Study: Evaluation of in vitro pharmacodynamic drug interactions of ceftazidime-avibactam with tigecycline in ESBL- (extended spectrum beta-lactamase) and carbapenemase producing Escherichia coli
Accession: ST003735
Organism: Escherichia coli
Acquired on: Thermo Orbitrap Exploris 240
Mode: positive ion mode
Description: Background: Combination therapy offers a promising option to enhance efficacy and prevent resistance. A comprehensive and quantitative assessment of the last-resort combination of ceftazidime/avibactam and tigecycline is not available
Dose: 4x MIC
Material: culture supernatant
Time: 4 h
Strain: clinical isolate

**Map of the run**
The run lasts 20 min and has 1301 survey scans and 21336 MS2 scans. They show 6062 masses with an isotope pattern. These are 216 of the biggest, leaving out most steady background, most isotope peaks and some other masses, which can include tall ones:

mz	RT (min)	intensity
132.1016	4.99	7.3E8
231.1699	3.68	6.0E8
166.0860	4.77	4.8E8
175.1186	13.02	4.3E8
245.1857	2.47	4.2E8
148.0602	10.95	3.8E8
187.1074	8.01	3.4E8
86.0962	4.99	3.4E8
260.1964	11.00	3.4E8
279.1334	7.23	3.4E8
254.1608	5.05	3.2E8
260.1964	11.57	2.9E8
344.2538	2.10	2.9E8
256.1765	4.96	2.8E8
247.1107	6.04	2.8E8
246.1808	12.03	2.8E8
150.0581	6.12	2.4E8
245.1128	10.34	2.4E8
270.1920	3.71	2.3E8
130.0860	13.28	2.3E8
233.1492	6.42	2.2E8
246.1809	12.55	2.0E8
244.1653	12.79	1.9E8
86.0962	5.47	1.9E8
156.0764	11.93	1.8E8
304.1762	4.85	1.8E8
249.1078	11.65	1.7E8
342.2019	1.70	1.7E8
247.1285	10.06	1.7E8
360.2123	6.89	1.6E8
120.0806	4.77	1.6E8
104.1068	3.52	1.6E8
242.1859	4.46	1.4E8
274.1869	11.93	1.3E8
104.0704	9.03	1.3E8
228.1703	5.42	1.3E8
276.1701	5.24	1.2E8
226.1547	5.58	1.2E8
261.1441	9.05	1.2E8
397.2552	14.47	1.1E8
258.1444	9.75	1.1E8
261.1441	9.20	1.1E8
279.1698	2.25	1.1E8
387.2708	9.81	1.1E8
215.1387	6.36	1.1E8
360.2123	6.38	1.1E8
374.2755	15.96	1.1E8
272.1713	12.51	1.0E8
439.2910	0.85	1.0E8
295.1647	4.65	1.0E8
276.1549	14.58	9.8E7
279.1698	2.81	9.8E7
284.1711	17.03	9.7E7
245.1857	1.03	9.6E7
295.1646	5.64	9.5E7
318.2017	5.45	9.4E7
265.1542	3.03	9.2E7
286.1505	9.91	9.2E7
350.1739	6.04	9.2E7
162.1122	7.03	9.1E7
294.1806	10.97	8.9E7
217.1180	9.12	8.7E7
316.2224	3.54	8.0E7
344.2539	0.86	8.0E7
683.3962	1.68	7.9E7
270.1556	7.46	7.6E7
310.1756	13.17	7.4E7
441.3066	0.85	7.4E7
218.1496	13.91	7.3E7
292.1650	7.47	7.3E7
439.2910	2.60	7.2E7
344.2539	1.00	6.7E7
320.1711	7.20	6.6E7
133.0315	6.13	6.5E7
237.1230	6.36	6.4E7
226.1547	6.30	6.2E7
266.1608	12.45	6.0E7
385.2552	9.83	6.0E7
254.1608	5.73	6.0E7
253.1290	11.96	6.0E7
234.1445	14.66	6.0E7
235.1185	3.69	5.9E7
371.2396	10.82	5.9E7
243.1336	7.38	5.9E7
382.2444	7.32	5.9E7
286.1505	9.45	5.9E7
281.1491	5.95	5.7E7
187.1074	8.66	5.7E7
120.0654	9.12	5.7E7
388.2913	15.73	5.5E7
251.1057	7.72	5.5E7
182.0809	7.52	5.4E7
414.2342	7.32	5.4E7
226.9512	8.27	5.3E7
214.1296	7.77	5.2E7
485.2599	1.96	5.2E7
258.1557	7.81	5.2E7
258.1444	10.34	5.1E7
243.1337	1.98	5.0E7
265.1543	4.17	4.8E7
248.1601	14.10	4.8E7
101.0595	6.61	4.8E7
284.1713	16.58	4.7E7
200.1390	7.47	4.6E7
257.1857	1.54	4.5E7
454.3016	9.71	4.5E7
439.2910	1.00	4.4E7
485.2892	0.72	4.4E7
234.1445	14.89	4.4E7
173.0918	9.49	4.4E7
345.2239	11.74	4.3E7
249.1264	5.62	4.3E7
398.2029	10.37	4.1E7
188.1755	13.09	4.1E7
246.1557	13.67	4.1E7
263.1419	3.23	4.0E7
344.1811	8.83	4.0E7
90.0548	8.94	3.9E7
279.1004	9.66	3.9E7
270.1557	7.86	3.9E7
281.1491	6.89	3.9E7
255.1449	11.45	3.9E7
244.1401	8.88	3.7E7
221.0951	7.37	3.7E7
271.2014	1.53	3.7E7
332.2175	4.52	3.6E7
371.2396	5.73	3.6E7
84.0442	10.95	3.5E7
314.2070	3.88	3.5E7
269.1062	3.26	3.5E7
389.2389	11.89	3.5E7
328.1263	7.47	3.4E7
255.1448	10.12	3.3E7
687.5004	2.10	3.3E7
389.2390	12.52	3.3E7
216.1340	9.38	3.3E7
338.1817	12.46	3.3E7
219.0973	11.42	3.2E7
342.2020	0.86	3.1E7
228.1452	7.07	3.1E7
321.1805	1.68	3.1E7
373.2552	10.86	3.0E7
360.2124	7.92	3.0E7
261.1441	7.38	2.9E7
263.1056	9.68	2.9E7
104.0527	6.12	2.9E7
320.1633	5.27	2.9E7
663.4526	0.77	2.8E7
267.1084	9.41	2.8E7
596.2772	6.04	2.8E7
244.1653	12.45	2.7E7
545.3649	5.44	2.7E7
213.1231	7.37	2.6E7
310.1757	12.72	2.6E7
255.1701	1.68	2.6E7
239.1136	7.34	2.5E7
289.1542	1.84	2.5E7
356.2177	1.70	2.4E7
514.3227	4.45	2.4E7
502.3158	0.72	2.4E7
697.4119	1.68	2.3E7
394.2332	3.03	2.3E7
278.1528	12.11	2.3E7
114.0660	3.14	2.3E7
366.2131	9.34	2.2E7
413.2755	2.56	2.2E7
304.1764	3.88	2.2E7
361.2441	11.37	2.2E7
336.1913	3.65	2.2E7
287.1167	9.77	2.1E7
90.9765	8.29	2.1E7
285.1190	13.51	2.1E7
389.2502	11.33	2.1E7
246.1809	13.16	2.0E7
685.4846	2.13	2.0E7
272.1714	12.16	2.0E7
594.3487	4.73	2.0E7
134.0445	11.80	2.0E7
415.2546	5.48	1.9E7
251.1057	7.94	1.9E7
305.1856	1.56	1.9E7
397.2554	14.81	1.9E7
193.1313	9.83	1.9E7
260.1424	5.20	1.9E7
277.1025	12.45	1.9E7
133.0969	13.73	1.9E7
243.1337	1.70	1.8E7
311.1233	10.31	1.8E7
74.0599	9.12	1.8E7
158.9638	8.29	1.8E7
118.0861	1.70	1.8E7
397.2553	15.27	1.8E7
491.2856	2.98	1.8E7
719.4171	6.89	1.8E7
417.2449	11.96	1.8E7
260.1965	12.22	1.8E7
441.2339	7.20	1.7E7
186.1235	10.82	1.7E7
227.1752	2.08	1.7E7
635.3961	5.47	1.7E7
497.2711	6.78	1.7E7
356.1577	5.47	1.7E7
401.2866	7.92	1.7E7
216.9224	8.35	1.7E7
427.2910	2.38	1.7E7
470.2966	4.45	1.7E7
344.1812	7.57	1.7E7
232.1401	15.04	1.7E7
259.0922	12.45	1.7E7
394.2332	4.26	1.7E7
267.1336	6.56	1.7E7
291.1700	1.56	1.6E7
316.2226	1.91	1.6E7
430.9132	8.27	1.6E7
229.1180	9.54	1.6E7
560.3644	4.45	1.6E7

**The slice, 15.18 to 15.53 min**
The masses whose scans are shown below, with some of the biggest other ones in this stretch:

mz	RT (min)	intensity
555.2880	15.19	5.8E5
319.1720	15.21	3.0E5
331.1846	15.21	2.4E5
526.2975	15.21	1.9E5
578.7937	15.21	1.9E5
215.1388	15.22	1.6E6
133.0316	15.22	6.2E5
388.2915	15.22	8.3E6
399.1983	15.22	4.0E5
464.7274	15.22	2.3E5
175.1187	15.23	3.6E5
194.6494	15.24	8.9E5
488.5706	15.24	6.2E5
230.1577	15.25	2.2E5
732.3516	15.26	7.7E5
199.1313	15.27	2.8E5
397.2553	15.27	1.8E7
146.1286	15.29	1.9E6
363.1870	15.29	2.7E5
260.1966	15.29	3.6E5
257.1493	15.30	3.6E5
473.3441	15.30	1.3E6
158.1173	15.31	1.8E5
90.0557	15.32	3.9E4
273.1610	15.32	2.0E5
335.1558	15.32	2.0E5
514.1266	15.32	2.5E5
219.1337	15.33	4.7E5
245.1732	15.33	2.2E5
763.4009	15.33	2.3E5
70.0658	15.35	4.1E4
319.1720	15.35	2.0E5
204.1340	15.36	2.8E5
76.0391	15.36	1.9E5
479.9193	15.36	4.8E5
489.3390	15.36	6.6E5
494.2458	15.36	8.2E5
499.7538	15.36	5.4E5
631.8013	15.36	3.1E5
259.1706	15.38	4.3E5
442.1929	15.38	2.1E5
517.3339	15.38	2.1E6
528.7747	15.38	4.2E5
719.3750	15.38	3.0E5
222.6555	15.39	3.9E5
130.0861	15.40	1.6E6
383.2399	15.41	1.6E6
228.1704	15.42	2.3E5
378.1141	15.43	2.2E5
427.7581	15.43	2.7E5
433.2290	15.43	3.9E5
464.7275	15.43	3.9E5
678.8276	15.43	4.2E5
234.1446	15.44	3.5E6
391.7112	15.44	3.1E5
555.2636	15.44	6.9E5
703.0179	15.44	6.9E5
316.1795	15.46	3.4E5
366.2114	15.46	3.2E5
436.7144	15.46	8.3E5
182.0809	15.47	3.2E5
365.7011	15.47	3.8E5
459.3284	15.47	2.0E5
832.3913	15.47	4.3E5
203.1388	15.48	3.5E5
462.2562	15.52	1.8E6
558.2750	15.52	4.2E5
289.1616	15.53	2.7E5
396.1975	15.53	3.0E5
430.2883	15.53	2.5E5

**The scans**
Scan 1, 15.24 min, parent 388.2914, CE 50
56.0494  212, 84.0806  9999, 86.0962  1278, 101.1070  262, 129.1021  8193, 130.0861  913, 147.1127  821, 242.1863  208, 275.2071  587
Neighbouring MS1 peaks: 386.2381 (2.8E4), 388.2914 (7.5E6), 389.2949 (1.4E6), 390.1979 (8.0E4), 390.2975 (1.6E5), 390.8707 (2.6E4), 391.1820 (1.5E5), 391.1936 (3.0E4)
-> Ion C18H38N5O4+, likely [M+H]+ of C18H37N5O4; structure open.
Chance of each structure for C18H37N5O4 [M+H]+:
lysylleucyllysine, CC(C)CC(NC(=O)C(N)CCCCN)C(=O)NC(CCCCN)C(=O)O 13%
leucyllysyllysine, CC(C)CC(N)C(=O)NC(CCCCN)C(=O)NC(CCCCN)C(=O)O 4%
lysylisoleucyllysine, CCC(C)C(NC(=O)C(N)CCCCN)C(=O)NC(CCCCN)C(=O)O 4%
something else 79%
Peaks:
275.2071: C12H27N4O3+
147.1127: C6H15N2O2+
130.0861: C6H12NO2+
129.1021: C6H13N2O+
86.0962: C5H12N+
84.0806: C5H10N+

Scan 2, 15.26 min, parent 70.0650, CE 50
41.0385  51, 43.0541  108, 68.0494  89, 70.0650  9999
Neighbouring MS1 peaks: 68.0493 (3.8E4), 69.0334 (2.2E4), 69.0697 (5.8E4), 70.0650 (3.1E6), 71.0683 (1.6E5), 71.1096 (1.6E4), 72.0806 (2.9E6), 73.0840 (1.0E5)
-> The ion is C4H8N+.
Peaks:
70.0650: precursor
43.0541: C3H7+ (loss of HCN)
41.0385: C3H5+ (loss of CH3N)

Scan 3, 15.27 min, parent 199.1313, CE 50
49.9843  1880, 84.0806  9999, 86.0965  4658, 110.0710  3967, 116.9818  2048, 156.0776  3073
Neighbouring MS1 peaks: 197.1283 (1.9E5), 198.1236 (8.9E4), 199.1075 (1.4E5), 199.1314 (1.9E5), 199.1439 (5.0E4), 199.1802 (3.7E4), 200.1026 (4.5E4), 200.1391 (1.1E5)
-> Fragments with one fitting formula: 110.0710 C5H8N3+. Possible markers: 110.0710 (histidine immonium). Formula: undetermined. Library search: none. The spectrum may be mixed.

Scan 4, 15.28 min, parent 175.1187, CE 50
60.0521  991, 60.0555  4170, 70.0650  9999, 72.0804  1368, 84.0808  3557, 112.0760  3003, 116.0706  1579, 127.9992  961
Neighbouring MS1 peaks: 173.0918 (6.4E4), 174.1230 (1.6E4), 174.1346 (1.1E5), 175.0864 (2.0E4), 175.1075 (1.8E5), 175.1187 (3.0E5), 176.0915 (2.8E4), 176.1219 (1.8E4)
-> [M+H]+ of C6H14N4O2, probably Arginine, NC(N)=NCCCC(N)C(=O)O. Likely class: Carboxylic acids and derivatives.
Chance of each structure for C6H14N4O2 [M+H]+:
Arginine, NC(N)=NCCCC(N)C(=O)O 73%
something else 27%
Peaks:
116.0706: C5H10NO2+ (piece *CCCC(N)C(=O)O)
84.0808: C5H10N+ (loss of CH5N3O2)
72.0804: C4H10N+
70.0650: C4H8N+

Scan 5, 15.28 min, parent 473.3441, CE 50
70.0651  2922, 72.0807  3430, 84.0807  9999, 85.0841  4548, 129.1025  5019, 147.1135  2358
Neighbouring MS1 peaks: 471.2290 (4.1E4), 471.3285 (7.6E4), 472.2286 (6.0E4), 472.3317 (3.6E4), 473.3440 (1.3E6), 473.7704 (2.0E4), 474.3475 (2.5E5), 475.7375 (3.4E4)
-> Tentative composition C22H45N6O5+.
Peaks:
147.1135: C6H15N2O2+
129.1025: C6H13N2O+
84.0807: C5H10N+
72.0807: C4H10N+
70.0651: C4H8N+

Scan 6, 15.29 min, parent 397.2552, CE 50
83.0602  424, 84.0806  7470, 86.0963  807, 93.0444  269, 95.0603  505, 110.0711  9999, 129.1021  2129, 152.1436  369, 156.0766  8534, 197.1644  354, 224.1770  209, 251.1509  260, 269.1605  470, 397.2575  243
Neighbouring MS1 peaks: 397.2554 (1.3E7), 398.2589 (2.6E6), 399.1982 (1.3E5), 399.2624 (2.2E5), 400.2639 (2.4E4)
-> Tentatively CC(C)CC(NC(=O)C(Cc1cnc[nH]1)NC(=O)C(N)CCCCN)C(=O)O or a related isomer (C18H32N6O4, [M+H]+). Likely class: Polypeptides.
Peaks:
397.2575: precursor
269.1605: C12H21N4O3+
156.0766: C6H10N3O2+
129.1021: C6H13N2O+
110.0711: C5H8N3+
95.0603: C5H7N2+
86.0963: C5H12N+
84.0806: C5H10N+
83.0602: C4H7N2+

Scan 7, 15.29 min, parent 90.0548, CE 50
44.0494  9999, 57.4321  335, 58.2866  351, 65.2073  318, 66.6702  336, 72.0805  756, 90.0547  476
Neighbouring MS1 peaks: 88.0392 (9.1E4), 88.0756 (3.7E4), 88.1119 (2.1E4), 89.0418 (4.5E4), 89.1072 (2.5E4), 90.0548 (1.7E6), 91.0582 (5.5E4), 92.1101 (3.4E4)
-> Tentatively Alanine, CC(N)C(=O)O (C3H7NO2, [M+H]+). Likely class: Carboxylic acids and derivatives.
Chance of each structure for C3H7NO2 [M+H]+:
Alanine, CC(N)C(=O)O 51%
Sarcosine, CNCC(=O)O 13%
something else 36%
Peaks:
90.0547: precursor
44.0494: C2H6N+ (loss of CH2O2)

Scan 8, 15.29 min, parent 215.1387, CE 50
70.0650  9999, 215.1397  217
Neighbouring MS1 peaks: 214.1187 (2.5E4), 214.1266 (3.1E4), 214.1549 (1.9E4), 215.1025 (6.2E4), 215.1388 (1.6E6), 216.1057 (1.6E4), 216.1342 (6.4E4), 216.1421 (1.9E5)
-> Likely H-Pro-Val-OH, CC(C)C(NC(=O)C1CCCN1)C(=O)O or a close isomer (C10H18N2O3, [M+H]+). Likely class: Carboxylic acids and derivatives.
Peaks:
215.1397: precursor
70.0650: C4H8N+

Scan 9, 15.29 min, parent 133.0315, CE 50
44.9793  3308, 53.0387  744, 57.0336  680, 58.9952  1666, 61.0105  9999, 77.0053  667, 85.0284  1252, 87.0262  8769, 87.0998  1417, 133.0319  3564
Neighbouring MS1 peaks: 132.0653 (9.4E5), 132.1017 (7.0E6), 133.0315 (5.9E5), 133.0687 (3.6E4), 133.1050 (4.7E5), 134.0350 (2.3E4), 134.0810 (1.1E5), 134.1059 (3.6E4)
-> Ion C5H9O2S+, likely [M+H]+ of C5H8O2S; structure open. The spectrum may be mixed.
Chance of each structure for C5H8O2S [M+H]+:
3-methylsulfanyloxolan-2-one, CSC1CCOC1=O 19%
something else 81%
Peaks:
133.0319: precursor
87.0262: C4H7S+ (loss of CH2O2)
85.0284: C4H5O2+ (loss of CH4S)
77.0053: C2H5OS+ (loss of C3H4O)
61.0105: C2H5S+ (loss of C3H4O2)
58.9952: C2H3S+ (loss of C3H6O2)
57.0336: C3H5O+ (loss of C2H4OS)
53.0387: C4H5+ (loss of CH4O2S)
44.9793: CHS+ (loss of C4H8O2)

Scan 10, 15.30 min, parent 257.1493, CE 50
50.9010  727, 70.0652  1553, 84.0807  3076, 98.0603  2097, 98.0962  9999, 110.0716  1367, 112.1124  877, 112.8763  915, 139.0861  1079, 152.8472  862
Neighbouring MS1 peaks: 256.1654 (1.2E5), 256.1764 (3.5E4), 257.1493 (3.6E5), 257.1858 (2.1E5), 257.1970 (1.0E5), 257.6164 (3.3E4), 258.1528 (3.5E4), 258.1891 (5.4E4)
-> Ion C12H21N2O4+, likely [M+H]+ of C12H20N2O4; structure open. Likely class: Carboxylic acids and derivatives. The spectrum may be mixed.
Chance of each structure for C12H20N2O4 [M+H]+:
CCC(C)C(NC(=O)CN1CCCC1=O)C(=O)O 10%
CC(C)CC(NC(=O)C1CCCN1C=O)C(=O)O (in silico) 6%
CCC(C)C(NC(=O)C1CCCN1C=O)C(=O)O (in silico) 5%
CC(C)CC(NC(=O)CN1CCCC1=O)C(=O)O 3%
something else 76%
Peaks:
139.0861: C7H11N2O+
112.1124: C7H14N+
98.0962: C6H12N+
98.0603: C5H8NO+
84.0807: C5H10N+
70.0652: C4H8N+

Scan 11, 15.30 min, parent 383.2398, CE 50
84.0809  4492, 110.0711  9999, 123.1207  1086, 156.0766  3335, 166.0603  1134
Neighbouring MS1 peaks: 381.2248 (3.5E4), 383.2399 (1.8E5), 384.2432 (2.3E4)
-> Tentative composition C17H31N6O4+.
Chance of each structure for C17H30N6O4 [M+H]+:
CC(C)C(N)C(=O)NC(Cc1cnc[nH]1)C(=O)NC(CCCCN)C(=O)O 6%
CC(C)C(NC(=O)C(N)Cc1cnc[nH]1)C(=O)NC(CCCCN)C(=O)O 5%
CC(C)C(NC(=O)C(N)CCCCN)C(=O)NC(Cc1cnc[nH]1)C(=O)O 3%
CC(C)C(N)C(=O)NC(CCCCN)C(=O)NC(Cc1cnc[nH]1)C(=O)O 3%
something else 83%
Peaks:
166.0603: C7H8N3O2+
156.0766: C6H10N3O2+
110.0711: C5H8N3+
84.0809: C5H10N+

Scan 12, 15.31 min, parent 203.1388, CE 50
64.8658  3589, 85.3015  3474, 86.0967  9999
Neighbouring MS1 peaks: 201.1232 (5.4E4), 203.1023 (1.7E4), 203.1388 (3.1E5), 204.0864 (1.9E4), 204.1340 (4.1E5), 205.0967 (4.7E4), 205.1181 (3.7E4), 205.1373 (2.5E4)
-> Ion C9H19N2O3+, likely [M+H]+ of C9H18N2O3; structure open. Likely class: Carboxylic acids and derivatives. This scan alone may not settle the call.
Chance of each structure for C9H18N2O3 [M+H]+:
Ala-Ile, CCC(C)C(NC(=O)C(C)N)C(=O)O 22%
Ala-Leu, CC(C)CC(NC(=O)C(C)N)C(=O)O 4%
something else 74%
Peaks:
86.0967: C5H12N+

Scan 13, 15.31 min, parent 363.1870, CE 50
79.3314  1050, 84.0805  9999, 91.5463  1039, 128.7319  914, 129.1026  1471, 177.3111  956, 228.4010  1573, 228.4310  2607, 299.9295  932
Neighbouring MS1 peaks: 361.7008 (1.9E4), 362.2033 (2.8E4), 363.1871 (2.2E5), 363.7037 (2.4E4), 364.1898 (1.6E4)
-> Ion C14H27N4O7+, likely [M+H]+ of C14H26N4O7; structure open.
Peaks:
129.1026: C6H13N2O+
84.0805: C5H10N+

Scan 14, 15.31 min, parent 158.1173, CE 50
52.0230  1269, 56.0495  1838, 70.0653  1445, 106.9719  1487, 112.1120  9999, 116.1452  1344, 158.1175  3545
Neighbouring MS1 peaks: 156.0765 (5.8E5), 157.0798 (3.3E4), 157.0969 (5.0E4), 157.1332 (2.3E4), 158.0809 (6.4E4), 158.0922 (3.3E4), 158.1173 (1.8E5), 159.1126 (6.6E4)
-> Ion C8H16NO2+, likely [M+H]+ of C8H15NO2; structure open. Likely class: Carboxylic acids and derivatives.
Chance of each structure for C8H15NO2 [M+H]+:
2-(ethenylamino)-4-methylpentanoic acid, C=CNC(CC(C)C)C(=O)O 18%
2-methyl-4-(2-methylpropyl)-1,3-oxazolidin-5-one, CC(C)CC1NC(C)OC1=O 9%
2-(pentylideneamino)propanoic acid, CCCCC=NC(C)C(=O)O 6%
C=CNC(C(=O)O)C(C)CC (in silico) 5%
something else 62%
Peaks:
158.1175: precursor
112.1120: C7H14N+ (loss of CH2O2)
70.0653: C4H8N+ (loss of C4H8O2)
56.0495: C3H6N+

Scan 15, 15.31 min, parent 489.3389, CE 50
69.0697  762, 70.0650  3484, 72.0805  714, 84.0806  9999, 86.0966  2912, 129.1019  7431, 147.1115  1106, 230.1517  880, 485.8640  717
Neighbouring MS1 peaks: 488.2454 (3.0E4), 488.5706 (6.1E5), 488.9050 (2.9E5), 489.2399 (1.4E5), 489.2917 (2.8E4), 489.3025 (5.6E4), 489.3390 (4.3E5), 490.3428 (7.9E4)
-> Ion C22H45N6O6+, likely [M+H]+ of C22H44N6O6; structure open. The spectrum may be mixed.
Peaks:
129.1019: C6H13N2O+
86.0966: C5H12N+
84.0806: C5H10N+
72.0805: C4H10N+
70.0650: C4H8N+
69.0697: C5H9+

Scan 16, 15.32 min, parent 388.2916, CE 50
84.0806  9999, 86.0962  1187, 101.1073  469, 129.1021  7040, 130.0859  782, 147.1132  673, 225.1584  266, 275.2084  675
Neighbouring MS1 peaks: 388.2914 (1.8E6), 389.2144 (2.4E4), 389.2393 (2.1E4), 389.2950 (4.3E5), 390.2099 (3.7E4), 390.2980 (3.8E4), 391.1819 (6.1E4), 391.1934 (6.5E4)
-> Ion C18H38N5O4+, likely [M+H]+ of C18H37N5O4; structure open.
Chance of each structure for C18H37N5O4 [M+H]+:
lysylleucyllysine, CC(C)CC(NC(=O)C(N)CCCCN)C(=O)NC(CCCCN)C(=O)O 13%
leucyllysyllysine, CC(C)CC(N)C(=O)NC(CCCCN)C(=O)NC(CCCCN)C(=O)O 4%
lysylisoleucyllysine, CCC(C)C(NC(=O)C(N)CCCCN)C(=O)NC(CCCCN)C(=O)O 4%
something else 79%
Peaks:
147.1132: C6H15N2O2+
130.0859: C6H12NO2+
129.1021: C6H13N2O+
101.1073: C5H13N2+
86.0962: C5H12N+
84.0806: C5H10N+

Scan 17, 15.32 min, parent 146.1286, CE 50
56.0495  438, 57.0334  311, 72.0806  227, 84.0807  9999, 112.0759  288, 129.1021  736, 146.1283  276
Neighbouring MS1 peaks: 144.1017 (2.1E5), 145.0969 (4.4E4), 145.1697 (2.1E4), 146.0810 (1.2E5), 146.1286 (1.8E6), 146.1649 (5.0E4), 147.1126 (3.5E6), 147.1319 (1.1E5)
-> Tentatively Lysinamide, NCCCCC(N)C(N)=O (C6H15N3O, [M+H]+). Likely class: Carboxylic acids and derivatives.
Chance of each structure for C6H15N3O [M+H]+:
Lysinamide, NCCCCC(N)C(N)=O 67%
something else 33%
Peaks:
146.1283: precursor
129.1021: C6H13N2O+ (loss of NH3)
84.0807: C5H10N+ (loss of CH6N2O)
56.0495: C3H6N+ (loss of C3H10N2O)

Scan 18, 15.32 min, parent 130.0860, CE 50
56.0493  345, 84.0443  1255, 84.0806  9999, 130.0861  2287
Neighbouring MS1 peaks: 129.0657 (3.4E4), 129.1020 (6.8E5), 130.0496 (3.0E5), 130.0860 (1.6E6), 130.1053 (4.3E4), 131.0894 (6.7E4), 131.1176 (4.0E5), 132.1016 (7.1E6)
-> Tentatively Pipecolic acid, O=C(O)C1CCCCN1 (C6H11NO2, [M+H]+). Likely class: Carboxylic acids and derivatives.
Chance of each structure for C6H11NO2 [M+H]+:
Pipecolic acid, O=C(O)C1CCCCN1 70%
something else 30%
Peaks:
130.0861: precursor
84.0806: C5H10N+ (loss of CH2O2)
84.0443: C4H6NO+ (loss of C2H6O)

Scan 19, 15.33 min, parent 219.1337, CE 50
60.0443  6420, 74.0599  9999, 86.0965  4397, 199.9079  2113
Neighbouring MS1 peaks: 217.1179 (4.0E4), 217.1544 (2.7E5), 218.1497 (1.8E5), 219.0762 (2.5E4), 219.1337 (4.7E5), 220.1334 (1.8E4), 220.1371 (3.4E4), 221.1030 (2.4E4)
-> Ion C9H19N2O4+, likely [M+H]+ of C9H18N2O4; structure open.
Peaks:
86.0965: C5H12N+
74.0599: C3H8NO+
60.0443: C2H6NO+

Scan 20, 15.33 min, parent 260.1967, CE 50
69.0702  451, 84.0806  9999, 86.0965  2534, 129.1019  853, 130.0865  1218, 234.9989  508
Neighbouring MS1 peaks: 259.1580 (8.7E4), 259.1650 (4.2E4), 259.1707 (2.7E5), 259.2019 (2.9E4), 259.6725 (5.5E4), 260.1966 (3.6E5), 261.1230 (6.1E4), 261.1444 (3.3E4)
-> Tentatively H-Lys-Leu-OH, CC(C)CC(NC(=O)C(N)CCCCN)C(=O)O or a related isomer (C12H25N3O3, [M+H]+).
Peaks:
130.0865: C6H12NO2+
129.1019: C6H13N2O+
86.0965: C5H12N+
84.0806: C5H10N+
69.0702: C5H9+

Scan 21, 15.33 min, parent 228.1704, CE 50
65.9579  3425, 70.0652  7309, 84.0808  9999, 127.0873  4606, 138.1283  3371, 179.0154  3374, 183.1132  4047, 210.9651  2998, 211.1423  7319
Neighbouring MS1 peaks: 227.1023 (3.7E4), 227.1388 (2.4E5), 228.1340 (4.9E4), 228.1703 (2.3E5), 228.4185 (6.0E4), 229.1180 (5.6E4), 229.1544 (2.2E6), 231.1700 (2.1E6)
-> The ion is C11H22N3O2+. This scan alone may not settle the call.
Chance of each structure for C11H21N3O2 [M+H]+:
CC(C)CC1NC(=O)C(CCCN)NC1=O (in silico) 6%
3-(4-aminobutyl)-6-propan-2-ylpiperazine-2,5-dione, CC(C)C1NC(=O)C(CCCCN)NC1=O (in silico) 4%
something else 90%
Peaks:
183.1132: C9H15N2O2+ (loss of C2H7N)
138.1283: C9H16N+ (loss of C2H6N2O2)
127.0873: C6H11N2O+
84.0808: C5H10N+
70.0652: C4H8N+

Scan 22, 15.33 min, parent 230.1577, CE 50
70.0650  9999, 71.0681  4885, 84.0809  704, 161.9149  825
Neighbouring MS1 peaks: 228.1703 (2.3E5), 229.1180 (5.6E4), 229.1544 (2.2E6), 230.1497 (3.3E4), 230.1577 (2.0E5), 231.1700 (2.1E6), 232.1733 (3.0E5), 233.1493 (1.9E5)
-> The ion is C11H21N2O3+. What was isolated is the M+1 isotope of that ion.

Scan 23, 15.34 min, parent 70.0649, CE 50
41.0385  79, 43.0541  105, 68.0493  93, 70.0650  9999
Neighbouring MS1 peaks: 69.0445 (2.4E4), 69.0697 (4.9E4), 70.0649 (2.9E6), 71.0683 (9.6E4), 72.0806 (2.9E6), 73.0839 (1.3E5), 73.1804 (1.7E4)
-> The ion is C4H8N+.
Peaks:
70.0650: precursor
43.0541: C3H7+ (loss of HCN)
41.0385: C3H5+ (loss of CH3N)

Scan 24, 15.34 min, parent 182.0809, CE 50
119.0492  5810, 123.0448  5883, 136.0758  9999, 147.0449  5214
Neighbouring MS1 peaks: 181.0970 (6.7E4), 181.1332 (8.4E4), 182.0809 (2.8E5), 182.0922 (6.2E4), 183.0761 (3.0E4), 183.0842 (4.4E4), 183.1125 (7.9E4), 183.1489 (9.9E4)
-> Tentatively Tyrosine, NC(Cc1ccc(O)cc1)C(=O)O (C9H11NO3, [M+H]+). Likely class: Carboxylic acids and derivatives.
Chance of each structure for C9H11NO3 [M+H]+:
Tyrosine, NC(Cc1ccc(O)cc1)C(=O)O 61%
something else 39%
Peaks:
136.0758: C8H10NO+ (loss of CH2O2)
123.0448: C7H7O2+ (loss of C2H5NO)
119.0492: C8H7O+ (loss of CH5NO2)

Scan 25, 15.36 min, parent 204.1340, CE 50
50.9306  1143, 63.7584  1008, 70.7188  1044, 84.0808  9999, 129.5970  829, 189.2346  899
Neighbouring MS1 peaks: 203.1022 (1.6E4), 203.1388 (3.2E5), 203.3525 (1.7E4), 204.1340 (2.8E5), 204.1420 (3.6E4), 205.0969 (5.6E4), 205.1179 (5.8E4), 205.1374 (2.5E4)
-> The ion is C8H18N3O3+. Likely class: Carboxylic acids and derivatives.
Chance of each structure for C8H17N3O3 [M+H]+:
lysylglycine, NCCCCC(N)C(=O)NCC(=O)O 7%
GK dipeptide, NCCCCC(NC(=O)CN)C(=O)O 3%
something else 90%
Peaks:
84.0808: C5H10N+

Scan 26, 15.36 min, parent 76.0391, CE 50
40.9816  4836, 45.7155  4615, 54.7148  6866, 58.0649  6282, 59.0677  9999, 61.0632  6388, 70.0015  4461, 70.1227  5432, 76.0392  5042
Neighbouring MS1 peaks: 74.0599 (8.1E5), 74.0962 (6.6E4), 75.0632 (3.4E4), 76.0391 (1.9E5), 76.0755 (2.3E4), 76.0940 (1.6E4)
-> Tentative composition C2H6NO2+. Some main peaks are unassigned, so the spectrum may be mixed.

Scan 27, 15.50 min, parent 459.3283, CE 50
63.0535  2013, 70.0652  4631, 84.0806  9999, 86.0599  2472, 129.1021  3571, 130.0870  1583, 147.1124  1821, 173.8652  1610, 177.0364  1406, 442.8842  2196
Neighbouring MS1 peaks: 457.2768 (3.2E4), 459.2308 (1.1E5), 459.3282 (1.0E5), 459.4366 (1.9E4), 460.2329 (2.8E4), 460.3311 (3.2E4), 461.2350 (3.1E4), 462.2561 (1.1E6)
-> Ion C21H43N6O5+, likely [M+H]+ of C21H42N6O5; structure open. The spectrum may be mixed.
Peaks:
147.1124: C6H15N2O2+
130.0870: C6H12NO2+
129.1021: C6H13N2O+
86.0599: C4H8NO+
84.0806: C5H10N+
70.0652: C4H8N+

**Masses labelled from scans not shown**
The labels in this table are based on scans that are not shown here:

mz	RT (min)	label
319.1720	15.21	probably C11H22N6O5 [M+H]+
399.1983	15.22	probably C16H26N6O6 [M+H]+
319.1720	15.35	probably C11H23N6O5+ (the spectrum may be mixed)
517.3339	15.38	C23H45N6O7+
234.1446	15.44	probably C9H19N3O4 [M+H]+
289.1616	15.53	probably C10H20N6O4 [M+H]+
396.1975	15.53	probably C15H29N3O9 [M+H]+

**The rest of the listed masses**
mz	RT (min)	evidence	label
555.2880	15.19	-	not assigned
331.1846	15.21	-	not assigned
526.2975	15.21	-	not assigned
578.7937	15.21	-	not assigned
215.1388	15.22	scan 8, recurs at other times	likely H-Pro-Val-OH or an isomer, C10H18N2O3 [M+H]+ (perhaps background, or a peak's tail)
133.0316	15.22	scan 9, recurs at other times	probably C5H8O2S [M+H]+ (the spectrum may be mixed) (perhaps background, or a peak's tail)
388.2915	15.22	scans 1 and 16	probably C18H37N5O4 [M+H]+
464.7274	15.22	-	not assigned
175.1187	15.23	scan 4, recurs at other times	likely Arginine, C6H14N4O2 [M+H]+ (perhaps background, or a peak's tail)
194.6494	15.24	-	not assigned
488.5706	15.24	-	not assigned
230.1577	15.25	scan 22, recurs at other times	perhaps an isotope peak of C11H21N2O3+ (perhaps background, or a peak's tail)
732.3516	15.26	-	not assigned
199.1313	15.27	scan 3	not assigned
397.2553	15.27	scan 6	tentatively CC(C)CC(NC(=O)C(Cc1cnc[nH]1)NC(=O)C(N)CCCCN)C(=O)O or an isomer, C18H32N6O4 [M+H]+
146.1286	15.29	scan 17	tentatively Lysinamide, C6H15N3O [M+H]+
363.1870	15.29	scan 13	probably C14H26N4O7 [M+H]+
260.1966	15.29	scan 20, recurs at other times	tentatively H-Lys-Leu-OH or an isomer, C12H25N3O3 [M+H]+ (perhaps background, or a peak's tail)
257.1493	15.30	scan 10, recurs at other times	probably C12H20N2O4 [M+H]+ (the spectrum may be mixed) (perhaps background, or a peak's tail)
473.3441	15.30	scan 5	tentatively C22H45N6O5+
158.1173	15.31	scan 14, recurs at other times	probably C8H15NO2 [M+H]+ (perhaps background, or a peak's tail)
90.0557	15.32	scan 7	tentatively Alanine, C3H7NO2 [M+H]+
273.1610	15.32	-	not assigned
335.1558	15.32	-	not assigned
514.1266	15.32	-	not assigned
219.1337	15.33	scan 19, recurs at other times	probably C9H18N2O4 [M+H]+ (perhaps background, or a peak's tail)
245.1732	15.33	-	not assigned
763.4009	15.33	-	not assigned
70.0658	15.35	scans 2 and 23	C4H8N+
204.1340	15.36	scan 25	C8H18N3O3+
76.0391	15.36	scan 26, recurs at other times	tentatively C2H6NO2+ (the spectrum may be mixed) (perhaps background, or a peak's tail)
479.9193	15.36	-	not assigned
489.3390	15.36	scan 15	probably C22H44N6O6 [M+H]+ (the spectrum may be mixed)
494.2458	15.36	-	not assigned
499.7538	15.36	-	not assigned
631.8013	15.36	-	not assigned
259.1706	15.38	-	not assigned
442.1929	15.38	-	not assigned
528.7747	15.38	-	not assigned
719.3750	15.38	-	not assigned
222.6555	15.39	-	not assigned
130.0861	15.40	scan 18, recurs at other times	tentatively Pipecolic acid, C6H11NO2 [M+H]+ (perhaps background, or a peak's tail)
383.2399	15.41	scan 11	tentatively C17H31N6O4+
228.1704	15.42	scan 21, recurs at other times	probably C11H22N3O2+ (perhaps background, or a peak's tail)
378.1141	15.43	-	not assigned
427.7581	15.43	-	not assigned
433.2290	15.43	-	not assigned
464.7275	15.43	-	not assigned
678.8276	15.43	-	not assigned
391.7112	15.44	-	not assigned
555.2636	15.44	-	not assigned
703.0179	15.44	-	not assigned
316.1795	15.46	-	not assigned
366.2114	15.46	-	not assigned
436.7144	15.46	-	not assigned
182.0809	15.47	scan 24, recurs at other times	tentatively Tyrosine, C9H11NO3 [M+H]+ (perhaps background, or a peak's tail)
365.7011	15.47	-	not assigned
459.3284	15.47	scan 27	probably C21H42N6O5 [M+H]+ (the spectrum may be mixed)
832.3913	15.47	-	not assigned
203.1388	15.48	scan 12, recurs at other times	probably C9H18N2O3 [M+H]+ (perhaps background, or a peak's tail)
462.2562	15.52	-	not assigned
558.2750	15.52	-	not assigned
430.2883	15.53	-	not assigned